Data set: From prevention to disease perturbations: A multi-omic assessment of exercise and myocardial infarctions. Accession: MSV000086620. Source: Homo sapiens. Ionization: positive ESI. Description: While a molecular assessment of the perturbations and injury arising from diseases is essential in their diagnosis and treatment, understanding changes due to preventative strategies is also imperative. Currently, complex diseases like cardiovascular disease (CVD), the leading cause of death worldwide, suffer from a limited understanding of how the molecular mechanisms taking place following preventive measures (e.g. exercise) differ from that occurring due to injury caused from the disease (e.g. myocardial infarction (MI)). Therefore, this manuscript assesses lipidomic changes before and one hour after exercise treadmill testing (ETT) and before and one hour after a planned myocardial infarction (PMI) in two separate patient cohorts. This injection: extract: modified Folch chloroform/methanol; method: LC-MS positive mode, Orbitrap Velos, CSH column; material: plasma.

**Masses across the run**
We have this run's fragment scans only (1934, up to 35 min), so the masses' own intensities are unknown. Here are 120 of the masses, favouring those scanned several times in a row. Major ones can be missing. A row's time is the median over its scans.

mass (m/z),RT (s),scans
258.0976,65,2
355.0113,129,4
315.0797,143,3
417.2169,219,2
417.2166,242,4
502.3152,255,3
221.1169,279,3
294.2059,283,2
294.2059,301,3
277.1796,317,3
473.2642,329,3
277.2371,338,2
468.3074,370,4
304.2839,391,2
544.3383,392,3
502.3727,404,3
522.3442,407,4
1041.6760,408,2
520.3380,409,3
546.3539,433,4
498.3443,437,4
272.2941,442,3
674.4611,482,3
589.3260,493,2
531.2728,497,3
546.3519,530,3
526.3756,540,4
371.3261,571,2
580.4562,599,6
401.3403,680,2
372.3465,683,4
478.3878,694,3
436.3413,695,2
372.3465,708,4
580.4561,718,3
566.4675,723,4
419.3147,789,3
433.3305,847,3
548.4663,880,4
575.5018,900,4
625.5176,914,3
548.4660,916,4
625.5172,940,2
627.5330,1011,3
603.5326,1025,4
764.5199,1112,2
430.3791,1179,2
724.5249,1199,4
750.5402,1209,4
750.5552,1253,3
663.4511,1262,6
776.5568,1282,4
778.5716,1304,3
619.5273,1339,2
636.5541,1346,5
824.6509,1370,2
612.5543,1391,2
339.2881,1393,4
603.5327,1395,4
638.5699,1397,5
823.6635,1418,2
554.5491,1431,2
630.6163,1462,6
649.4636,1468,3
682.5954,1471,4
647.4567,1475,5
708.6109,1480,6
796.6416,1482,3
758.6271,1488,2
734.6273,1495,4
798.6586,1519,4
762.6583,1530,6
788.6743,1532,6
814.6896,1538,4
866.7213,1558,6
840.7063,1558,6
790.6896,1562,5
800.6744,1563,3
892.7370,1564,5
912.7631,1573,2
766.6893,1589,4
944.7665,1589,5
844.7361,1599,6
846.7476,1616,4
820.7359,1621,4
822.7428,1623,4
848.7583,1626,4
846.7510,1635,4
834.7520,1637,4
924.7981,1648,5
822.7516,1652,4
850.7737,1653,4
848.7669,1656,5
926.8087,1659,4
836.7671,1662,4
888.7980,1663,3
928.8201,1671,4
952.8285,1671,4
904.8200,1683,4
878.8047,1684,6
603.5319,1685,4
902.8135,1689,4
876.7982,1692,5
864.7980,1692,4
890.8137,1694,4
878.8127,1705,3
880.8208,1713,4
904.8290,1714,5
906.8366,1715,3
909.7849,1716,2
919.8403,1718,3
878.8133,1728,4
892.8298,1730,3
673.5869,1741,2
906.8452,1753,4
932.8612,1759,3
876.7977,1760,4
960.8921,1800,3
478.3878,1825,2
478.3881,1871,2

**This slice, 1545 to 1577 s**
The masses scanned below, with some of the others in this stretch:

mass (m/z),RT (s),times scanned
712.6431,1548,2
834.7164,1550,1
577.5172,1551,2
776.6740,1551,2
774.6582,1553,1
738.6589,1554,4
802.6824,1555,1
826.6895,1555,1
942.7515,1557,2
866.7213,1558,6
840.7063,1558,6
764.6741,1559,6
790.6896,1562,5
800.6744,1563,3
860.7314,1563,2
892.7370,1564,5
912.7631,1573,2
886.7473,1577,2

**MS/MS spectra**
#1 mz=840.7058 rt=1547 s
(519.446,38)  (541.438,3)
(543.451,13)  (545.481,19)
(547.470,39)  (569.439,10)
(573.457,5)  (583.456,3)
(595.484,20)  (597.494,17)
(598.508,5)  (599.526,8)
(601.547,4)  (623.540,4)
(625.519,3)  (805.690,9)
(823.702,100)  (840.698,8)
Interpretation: Best ion formula, uncertain: C53H94NO6+.
Annotated peaks:
545.481 C35H63NO3+•
547.470 C35H63O4+
599.526 C36H71O6+
823.702 C53H93NO5+•
840.698 C53H94NO6+ (precursor)

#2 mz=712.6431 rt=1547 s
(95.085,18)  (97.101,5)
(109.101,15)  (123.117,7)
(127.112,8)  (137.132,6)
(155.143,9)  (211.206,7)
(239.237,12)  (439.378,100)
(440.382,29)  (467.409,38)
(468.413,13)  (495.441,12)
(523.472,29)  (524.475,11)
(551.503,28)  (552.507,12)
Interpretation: [M+NH4]+ of TG 40:0, C43H82O6 (rule-based lipid annotation).
Annotated peaks:
95.085 C7H11+
97.101 C7H13+
109.101 C8H13+
123.117 C9H15+
127.112 C8H15O+
137.132 C10H17+
155.143 C10H19O+
211.206 C14H27O+
239.237 C16H31O+
439.378 C27H51O4+
467.409 C29H55O4+
495.441 C31H59O4+
523.472 C33H63O4+ loss of C10H23NO2
551.503 C35H67O4+ loss of C8H19NO2

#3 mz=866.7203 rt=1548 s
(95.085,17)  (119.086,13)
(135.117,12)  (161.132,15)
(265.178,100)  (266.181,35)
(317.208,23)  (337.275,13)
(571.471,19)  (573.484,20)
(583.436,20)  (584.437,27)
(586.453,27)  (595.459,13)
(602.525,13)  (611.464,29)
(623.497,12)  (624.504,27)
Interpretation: The ion is C55H96NO6+.

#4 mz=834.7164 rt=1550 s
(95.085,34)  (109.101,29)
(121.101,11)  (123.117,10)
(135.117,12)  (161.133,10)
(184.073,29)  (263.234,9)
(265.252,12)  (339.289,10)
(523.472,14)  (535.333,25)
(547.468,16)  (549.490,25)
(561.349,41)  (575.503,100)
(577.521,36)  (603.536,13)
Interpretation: Low-mass fragments fit 135.117 C10H15+, 123.117 C9H15+, 121.101 C9H13+, 109.101 C8H13+, 95.085 C7H11+.

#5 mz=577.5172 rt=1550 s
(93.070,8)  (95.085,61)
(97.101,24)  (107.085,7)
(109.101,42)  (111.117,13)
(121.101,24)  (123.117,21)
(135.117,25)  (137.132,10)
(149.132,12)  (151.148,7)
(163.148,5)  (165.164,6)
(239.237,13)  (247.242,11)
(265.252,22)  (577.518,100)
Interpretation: The ion is C37H69O4+.
Annotated peaks:
93.070 C7H9+
95.085 C7H11+
97.101 C7H13+
107.085 C8H11+
109.101 C8H13+
111.117 C8H15+
121.101 C9H13+
123.117 C9H15+
135.117 C10H15+
137.132 C10H17+
149.132 C11H17+
151.148 C11H19+
163.148 C12H19+
165.164 C12H21+
239.237 C16H31O+
247.242 C18H31+
265.252 C18H33O+
577.518 C37H69O4+ (precursor)

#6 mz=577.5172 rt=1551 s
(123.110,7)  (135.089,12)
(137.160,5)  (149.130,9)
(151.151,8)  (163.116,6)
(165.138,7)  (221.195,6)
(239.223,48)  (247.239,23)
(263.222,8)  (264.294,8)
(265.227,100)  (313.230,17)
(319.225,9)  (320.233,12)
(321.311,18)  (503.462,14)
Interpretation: The ion is C37H69O4+. A better scan would help confirm this.

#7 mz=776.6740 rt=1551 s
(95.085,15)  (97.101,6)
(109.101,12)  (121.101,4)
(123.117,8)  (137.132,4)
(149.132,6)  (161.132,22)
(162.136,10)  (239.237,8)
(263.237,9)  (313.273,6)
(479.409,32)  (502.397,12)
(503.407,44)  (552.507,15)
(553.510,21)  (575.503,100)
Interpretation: Level 3: TG 45:3 | C48H86O6 | [M+NH4]+.
Annotated peaks:
95.085 C7H11+
97.101 C7H13+
109.101 C8H13+
121.101 C9H13+
123.117 C9H15+
137.132 C10H17+
149.132 C11H17+
161.132 C12H17+
239.237 C16H31O+
263.237 C18H31O+
313.273 C19H37O3+
479.409 C30H55O4+
503.407 C32H55O4+
575.503 C37H67O4+

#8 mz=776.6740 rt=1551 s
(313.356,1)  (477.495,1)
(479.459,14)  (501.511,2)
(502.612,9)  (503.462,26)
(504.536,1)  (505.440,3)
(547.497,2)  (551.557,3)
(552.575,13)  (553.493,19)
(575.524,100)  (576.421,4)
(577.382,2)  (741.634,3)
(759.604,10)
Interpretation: Best ion formula, uncertain: C48H90NO6+.
Annotated peaks:
575.524 C34H71O6+

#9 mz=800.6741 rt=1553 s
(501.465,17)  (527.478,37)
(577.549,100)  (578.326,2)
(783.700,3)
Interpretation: The ion is C50H90NO6+. A better scan would help confirm this. Some main peaks are unassigned, so the spectrum may be mixed.

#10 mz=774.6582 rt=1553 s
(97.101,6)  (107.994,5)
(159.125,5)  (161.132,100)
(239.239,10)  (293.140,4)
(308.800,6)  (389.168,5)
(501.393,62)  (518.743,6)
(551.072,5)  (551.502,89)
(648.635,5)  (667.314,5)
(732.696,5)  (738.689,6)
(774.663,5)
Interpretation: C48H88NO6+; most likely C48H84O6 as [M+NH4]+. No structure assigned. Likely class: Glycerolipids.
Annotated peaks:
97.101 C7H13+
161.132 C12H17+
501.393 C32H53O4+
551.502 C35H67O4+
774.663 C48H88NO6+ (precursor)

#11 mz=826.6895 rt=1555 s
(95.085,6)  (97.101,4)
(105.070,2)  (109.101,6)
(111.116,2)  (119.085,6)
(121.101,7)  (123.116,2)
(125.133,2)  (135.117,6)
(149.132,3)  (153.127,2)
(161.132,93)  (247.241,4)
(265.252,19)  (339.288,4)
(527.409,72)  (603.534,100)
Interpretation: Best ion formula, uncertain: C52H92NO6+.
Annotated peaks:
95.085 C7H11+
109.101 C8H13+
119.085 C9H11+
121.101 C9H13+
135.117 C10H15+
161.132 C12H17+
247.241 C18H31+
265.252 C18H33O+
339.288 C21H39O3+
527.409 C34H55O4+
603.534 C39H71O4+

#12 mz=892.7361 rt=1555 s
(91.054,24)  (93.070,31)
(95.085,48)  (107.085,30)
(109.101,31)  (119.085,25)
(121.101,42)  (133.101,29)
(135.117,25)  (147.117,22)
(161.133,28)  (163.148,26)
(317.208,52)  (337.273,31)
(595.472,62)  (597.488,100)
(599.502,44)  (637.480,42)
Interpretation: Level 3: TG 54:8 | C57H94O6 | [M+NH4]+. Sum composition; the individual chains are not resolved.
Annotated peaks:
91.054 C7H7+
93.070 C7H9+
95.085 C7H11+
107.085 C8H11+
109.101 C8H13+
119.085 C9H11+
121.101 C9H13+
133.101 C10H13+
135.117 C10H15+
147.117 C11H15+
161.133 C12H17+
163.148 C12H19+
337.273 C21H37O3+
595.472 C39H63O4+
597.488 C39H65O4+
599.502 C39H67O4+
637.480 C41H65O5+

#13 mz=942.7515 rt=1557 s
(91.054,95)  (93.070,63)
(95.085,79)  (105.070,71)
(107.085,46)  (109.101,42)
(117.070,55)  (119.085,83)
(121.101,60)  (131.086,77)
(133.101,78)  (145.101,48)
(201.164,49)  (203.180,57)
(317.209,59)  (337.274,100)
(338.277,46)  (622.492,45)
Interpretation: C61H100NO6+; most likely C61H96O6 as [M+NH4]+. No structure assigned. Likely class: Glycerolipids.
Annotated peaks:
91.054 C7H7+
93.070 C7H9+
95.085 C7H11+
105.070 C8H9+
107.085 C8H11+
109.101 C8H13+
117.070 C9H9+
119.085 C9H11+
121.101 C9H13+
131.086 C10H11+
133.101 C10H13+
145.101 C11H13+
201.164 C15H21+
203.180 C15H23+
337.274 C21H37O3+

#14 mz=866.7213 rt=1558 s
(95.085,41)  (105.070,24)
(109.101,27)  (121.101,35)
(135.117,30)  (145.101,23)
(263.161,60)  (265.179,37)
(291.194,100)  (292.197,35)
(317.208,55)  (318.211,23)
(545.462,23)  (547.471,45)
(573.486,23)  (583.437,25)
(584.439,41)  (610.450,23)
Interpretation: The ion is C55H96NO6+.
Annotated peaks:
95.085 C7H11+
105.070 C8H9+
109.101 C8H13+
121.101 C9H13+
135.117 C10H15+
145.101 C11H13+
265.179 C16H25O3+
547.471 C35H63O4+
573.486 C37H65O4+
583.437 C37H59O5+

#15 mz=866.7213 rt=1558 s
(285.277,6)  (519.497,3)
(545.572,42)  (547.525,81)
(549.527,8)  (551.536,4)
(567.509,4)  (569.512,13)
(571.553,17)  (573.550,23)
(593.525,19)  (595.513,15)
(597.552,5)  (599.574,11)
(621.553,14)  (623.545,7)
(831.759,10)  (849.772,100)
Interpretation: Best ion formula, uncertain: C55H96NO6+.

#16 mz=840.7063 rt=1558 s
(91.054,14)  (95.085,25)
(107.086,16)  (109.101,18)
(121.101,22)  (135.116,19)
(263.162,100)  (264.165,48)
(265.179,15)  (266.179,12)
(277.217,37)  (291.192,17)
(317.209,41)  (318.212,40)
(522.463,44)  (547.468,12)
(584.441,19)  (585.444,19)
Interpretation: Best ion formula, uncertain: C53H94NO6+.

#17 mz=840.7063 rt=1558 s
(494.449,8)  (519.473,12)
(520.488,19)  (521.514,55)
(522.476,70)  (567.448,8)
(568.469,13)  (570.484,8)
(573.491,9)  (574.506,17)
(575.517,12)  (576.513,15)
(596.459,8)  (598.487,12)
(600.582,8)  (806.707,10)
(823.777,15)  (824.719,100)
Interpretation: Best ion formula, uncertain: C53H94NO6+.

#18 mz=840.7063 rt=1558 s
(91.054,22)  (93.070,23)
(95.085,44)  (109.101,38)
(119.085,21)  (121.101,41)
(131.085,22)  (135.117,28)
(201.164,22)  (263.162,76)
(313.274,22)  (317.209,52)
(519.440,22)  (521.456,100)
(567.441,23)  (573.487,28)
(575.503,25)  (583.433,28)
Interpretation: Level 3: TG 50:6 | C53H90O6 | [M+NH4]+.
Annotated peaks:
91.054 C7H7+
93.070 C7H9+
95.085 C7H11+
109.101 C8H13+
119.085 C9H11+
121.101 C9H13+
131.085 C10H11+
135.117 C10H15+
201.164 C15H21+
313.274 C19H37O3+
519.440 C33H59O4+
521.456 C33H61O4+
567.441 C37H59O4+
573.487 C37H65O4+
575.503 C37H67O4+
583.433 C37H59O5+

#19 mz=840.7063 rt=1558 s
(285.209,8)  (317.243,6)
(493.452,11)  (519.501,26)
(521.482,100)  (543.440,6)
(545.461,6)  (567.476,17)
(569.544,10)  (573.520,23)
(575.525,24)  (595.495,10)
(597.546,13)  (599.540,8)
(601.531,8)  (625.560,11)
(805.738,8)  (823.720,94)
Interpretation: Best ion formula, uncertain: C53H94NO6+.
Annotated peaks:
543.440 C35H59O4+
567.476 C38H63O3+
575.525 C34H71O6+
597.546 C37H73O5+
599.540 C40H71O3+

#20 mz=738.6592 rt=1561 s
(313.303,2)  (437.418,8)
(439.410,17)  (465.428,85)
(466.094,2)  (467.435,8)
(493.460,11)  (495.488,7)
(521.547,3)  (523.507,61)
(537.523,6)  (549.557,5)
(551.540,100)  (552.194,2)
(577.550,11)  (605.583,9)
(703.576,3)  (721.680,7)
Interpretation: Best ion formula, uncertain: C45H88NO6+.
Annotated peaks:
465.428 C30H57O3+
493.460 C32H61O3+
523.507 C34H67O3+
537.523 C35H69O3+
551.540 C36H71O3+ loss of C9H17NO3

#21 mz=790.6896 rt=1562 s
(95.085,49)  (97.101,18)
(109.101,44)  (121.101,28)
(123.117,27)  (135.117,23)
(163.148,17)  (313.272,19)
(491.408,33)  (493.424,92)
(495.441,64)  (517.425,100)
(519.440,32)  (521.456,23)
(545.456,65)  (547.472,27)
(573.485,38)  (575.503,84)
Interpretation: triacylglycerol; TG 46:3; C49H88O6; [M+NH4]+.
Annotated peaks:
95.085 C7H11+
97.101 C7H13+
109.101 C8H13+
121.101 C9H13+
123.117 C9H15+
135.117 C10H15+
163.148 C12H19+
313.272 C19H37O3+
491.408 C31H55O4+
493.424 C31H57O4+
495.441 C31H59O4+
517.425 C33H57O4+
519.440 C33H59O4+
521.456 C33H61O4+
545.456 C35H61O4+
547.472 C35H63O4+
573.485 C37H65O4+
575.503 C37H67O4+

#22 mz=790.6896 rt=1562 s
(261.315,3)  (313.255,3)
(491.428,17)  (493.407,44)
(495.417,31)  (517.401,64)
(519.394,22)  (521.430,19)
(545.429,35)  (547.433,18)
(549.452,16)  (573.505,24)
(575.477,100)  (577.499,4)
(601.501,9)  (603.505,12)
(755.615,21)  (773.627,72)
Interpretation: The ion is C49H92NO6+. A better scan would help confirm this. Some main peaks are unassigned, so the spectrum may be mixed.

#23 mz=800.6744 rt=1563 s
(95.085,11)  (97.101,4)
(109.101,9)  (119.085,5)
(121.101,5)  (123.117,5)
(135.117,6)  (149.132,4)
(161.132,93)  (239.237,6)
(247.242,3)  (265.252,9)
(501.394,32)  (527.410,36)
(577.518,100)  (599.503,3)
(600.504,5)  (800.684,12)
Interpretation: Best ion formula, uncertain: C50H90NO6+.
Annotated peaks:
95.085 C7H11+
97.101 C7H13+
109.101 C8H13+
119.085 C9H11+
121.101 C9H13+
123.117 C9H15+
135.117 C10H15+
161.132 C12H17+
239.237 C16H31O+
265.252 C18H33O+
501.394 C32H53O4+
527.410 C34H55O4+
577.518 C37H69O4+
800.684 C50H90NO6+ (precursor)

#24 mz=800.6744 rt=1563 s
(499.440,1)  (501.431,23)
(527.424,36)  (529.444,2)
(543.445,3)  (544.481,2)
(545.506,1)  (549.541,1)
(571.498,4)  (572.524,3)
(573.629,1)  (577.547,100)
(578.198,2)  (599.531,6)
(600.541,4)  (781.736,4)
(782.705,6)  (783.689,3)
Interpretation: The ion is C50H90NO6+. A better scan would help confirm this.

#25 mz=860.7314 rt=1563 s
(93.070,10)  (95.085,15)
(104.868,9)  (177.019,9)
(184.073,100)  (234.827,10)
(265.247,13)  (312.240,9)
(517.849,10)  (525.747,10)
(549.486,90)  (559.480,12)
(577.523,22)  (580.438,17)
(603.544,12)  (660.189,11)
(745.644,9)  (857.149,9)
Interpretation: Low-mass fragments fit 95.085 C7H11+, 93.070 C7H9+.

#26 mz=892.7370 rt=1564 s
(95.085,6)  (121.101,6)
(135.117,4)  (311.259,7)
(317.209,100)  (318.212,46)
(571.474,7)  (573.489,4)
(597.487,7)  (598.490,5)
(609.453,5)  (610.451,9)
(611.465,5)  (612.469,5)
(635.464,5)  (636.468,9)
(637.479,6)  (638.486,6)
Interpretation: The ion is C57H98NO6+.

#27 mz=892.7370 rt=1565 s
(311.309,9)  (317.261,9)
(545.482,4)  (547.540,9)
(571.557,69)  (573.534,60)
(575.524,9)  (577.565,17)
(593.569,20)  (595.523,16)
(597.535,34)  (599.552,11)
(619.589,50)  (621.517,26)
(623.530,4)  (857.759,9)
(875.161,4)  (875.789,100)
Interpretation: Best ion formula, uncertain: C57H98NO6+.

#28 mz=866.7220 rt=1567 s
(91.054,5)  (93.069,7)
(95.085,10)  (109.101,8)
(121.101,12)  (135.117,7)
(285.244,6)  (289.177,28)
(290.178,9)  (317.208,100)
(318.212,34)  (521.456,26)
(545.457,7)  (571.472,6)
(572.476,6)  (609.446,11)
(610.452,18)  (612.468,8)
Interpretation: Best ion formula, uncertain: C55H96NO6+.

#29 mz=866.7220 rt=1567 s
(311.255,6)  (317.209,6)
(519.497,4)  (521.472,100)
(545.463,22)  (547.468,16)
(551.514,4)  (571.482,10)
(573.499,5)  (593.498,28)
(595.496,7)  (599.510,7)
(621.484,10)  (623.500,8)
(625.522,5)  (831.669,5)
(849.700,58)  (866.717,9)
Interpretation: The ion is C55H96NO6+. Likely class: Glycerolipids.
Annotated peaks:
521.472 C37H61O+
623.500 C41H67O4+
866.717 C55H96NO6+ (precursor)

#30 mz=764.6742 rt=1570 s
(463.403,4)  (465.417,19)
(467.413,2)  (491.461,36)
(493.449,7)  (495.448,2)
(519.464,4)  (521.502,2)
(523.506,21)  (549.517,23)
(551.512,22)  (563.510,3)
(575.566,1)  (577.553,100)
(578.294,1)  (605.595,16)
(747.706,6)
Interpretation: Best ion formula, uncertain: C47H90NO6+.
Annotated peaks:
523.506 C34H67O3+
577.553 C38H73O3+ loss of C9H17NO3

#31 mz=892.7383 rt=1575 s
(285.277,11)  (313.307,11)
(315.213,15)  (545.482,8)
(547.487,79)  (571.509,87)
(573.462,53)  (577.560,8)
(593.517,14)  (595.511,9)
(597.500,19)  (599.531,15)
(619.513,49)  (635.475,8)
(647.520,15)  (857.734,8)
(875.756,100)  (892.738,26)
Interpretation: Best ion formula, uncertain: C57H98NO6+.

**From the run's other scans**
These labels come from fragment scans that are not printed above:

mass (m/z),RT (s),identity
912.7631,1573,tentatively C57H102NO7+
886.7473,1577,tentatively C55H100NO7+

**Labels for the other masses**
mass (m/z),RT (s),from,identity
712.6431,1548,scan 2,"TG 40:0, C43H82O6 [M+NH4]+"
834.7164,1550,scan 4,unknown
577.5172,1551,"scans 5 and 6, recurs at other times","C37H69O4+ (perhaps background, or a peak's tail)"
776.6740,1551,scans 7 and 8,"TG 45:3, C48H86O6 [M+NH4]+"
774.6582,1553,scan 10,probably C48H84O6 [M+NH4]+
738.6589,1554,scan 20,tentatively C45H88NO6+
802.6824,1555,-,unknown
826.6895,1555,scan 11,tentatively C52H92NO6+
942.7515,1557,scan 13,probably C61H96O6 [M+NH4]+
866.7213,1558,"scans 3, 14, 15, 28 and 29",probably C55H96NO6+
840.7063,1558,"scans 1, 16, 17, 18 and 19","TG 50:6, C53H90O6 [M+NH4]+"
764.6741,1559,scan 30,tentatively C47H90NO6+
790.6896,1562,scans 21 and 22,"TG 46:3, C49H88O6 [M+NH4]+"
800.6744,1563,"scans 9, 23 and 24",probably C50H90NO6+ (the spectrum may be mixed)
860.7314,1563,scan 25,unknown
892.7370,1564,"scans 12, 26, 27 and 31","TG 54:8, C57H94O6 [M+NH4]+"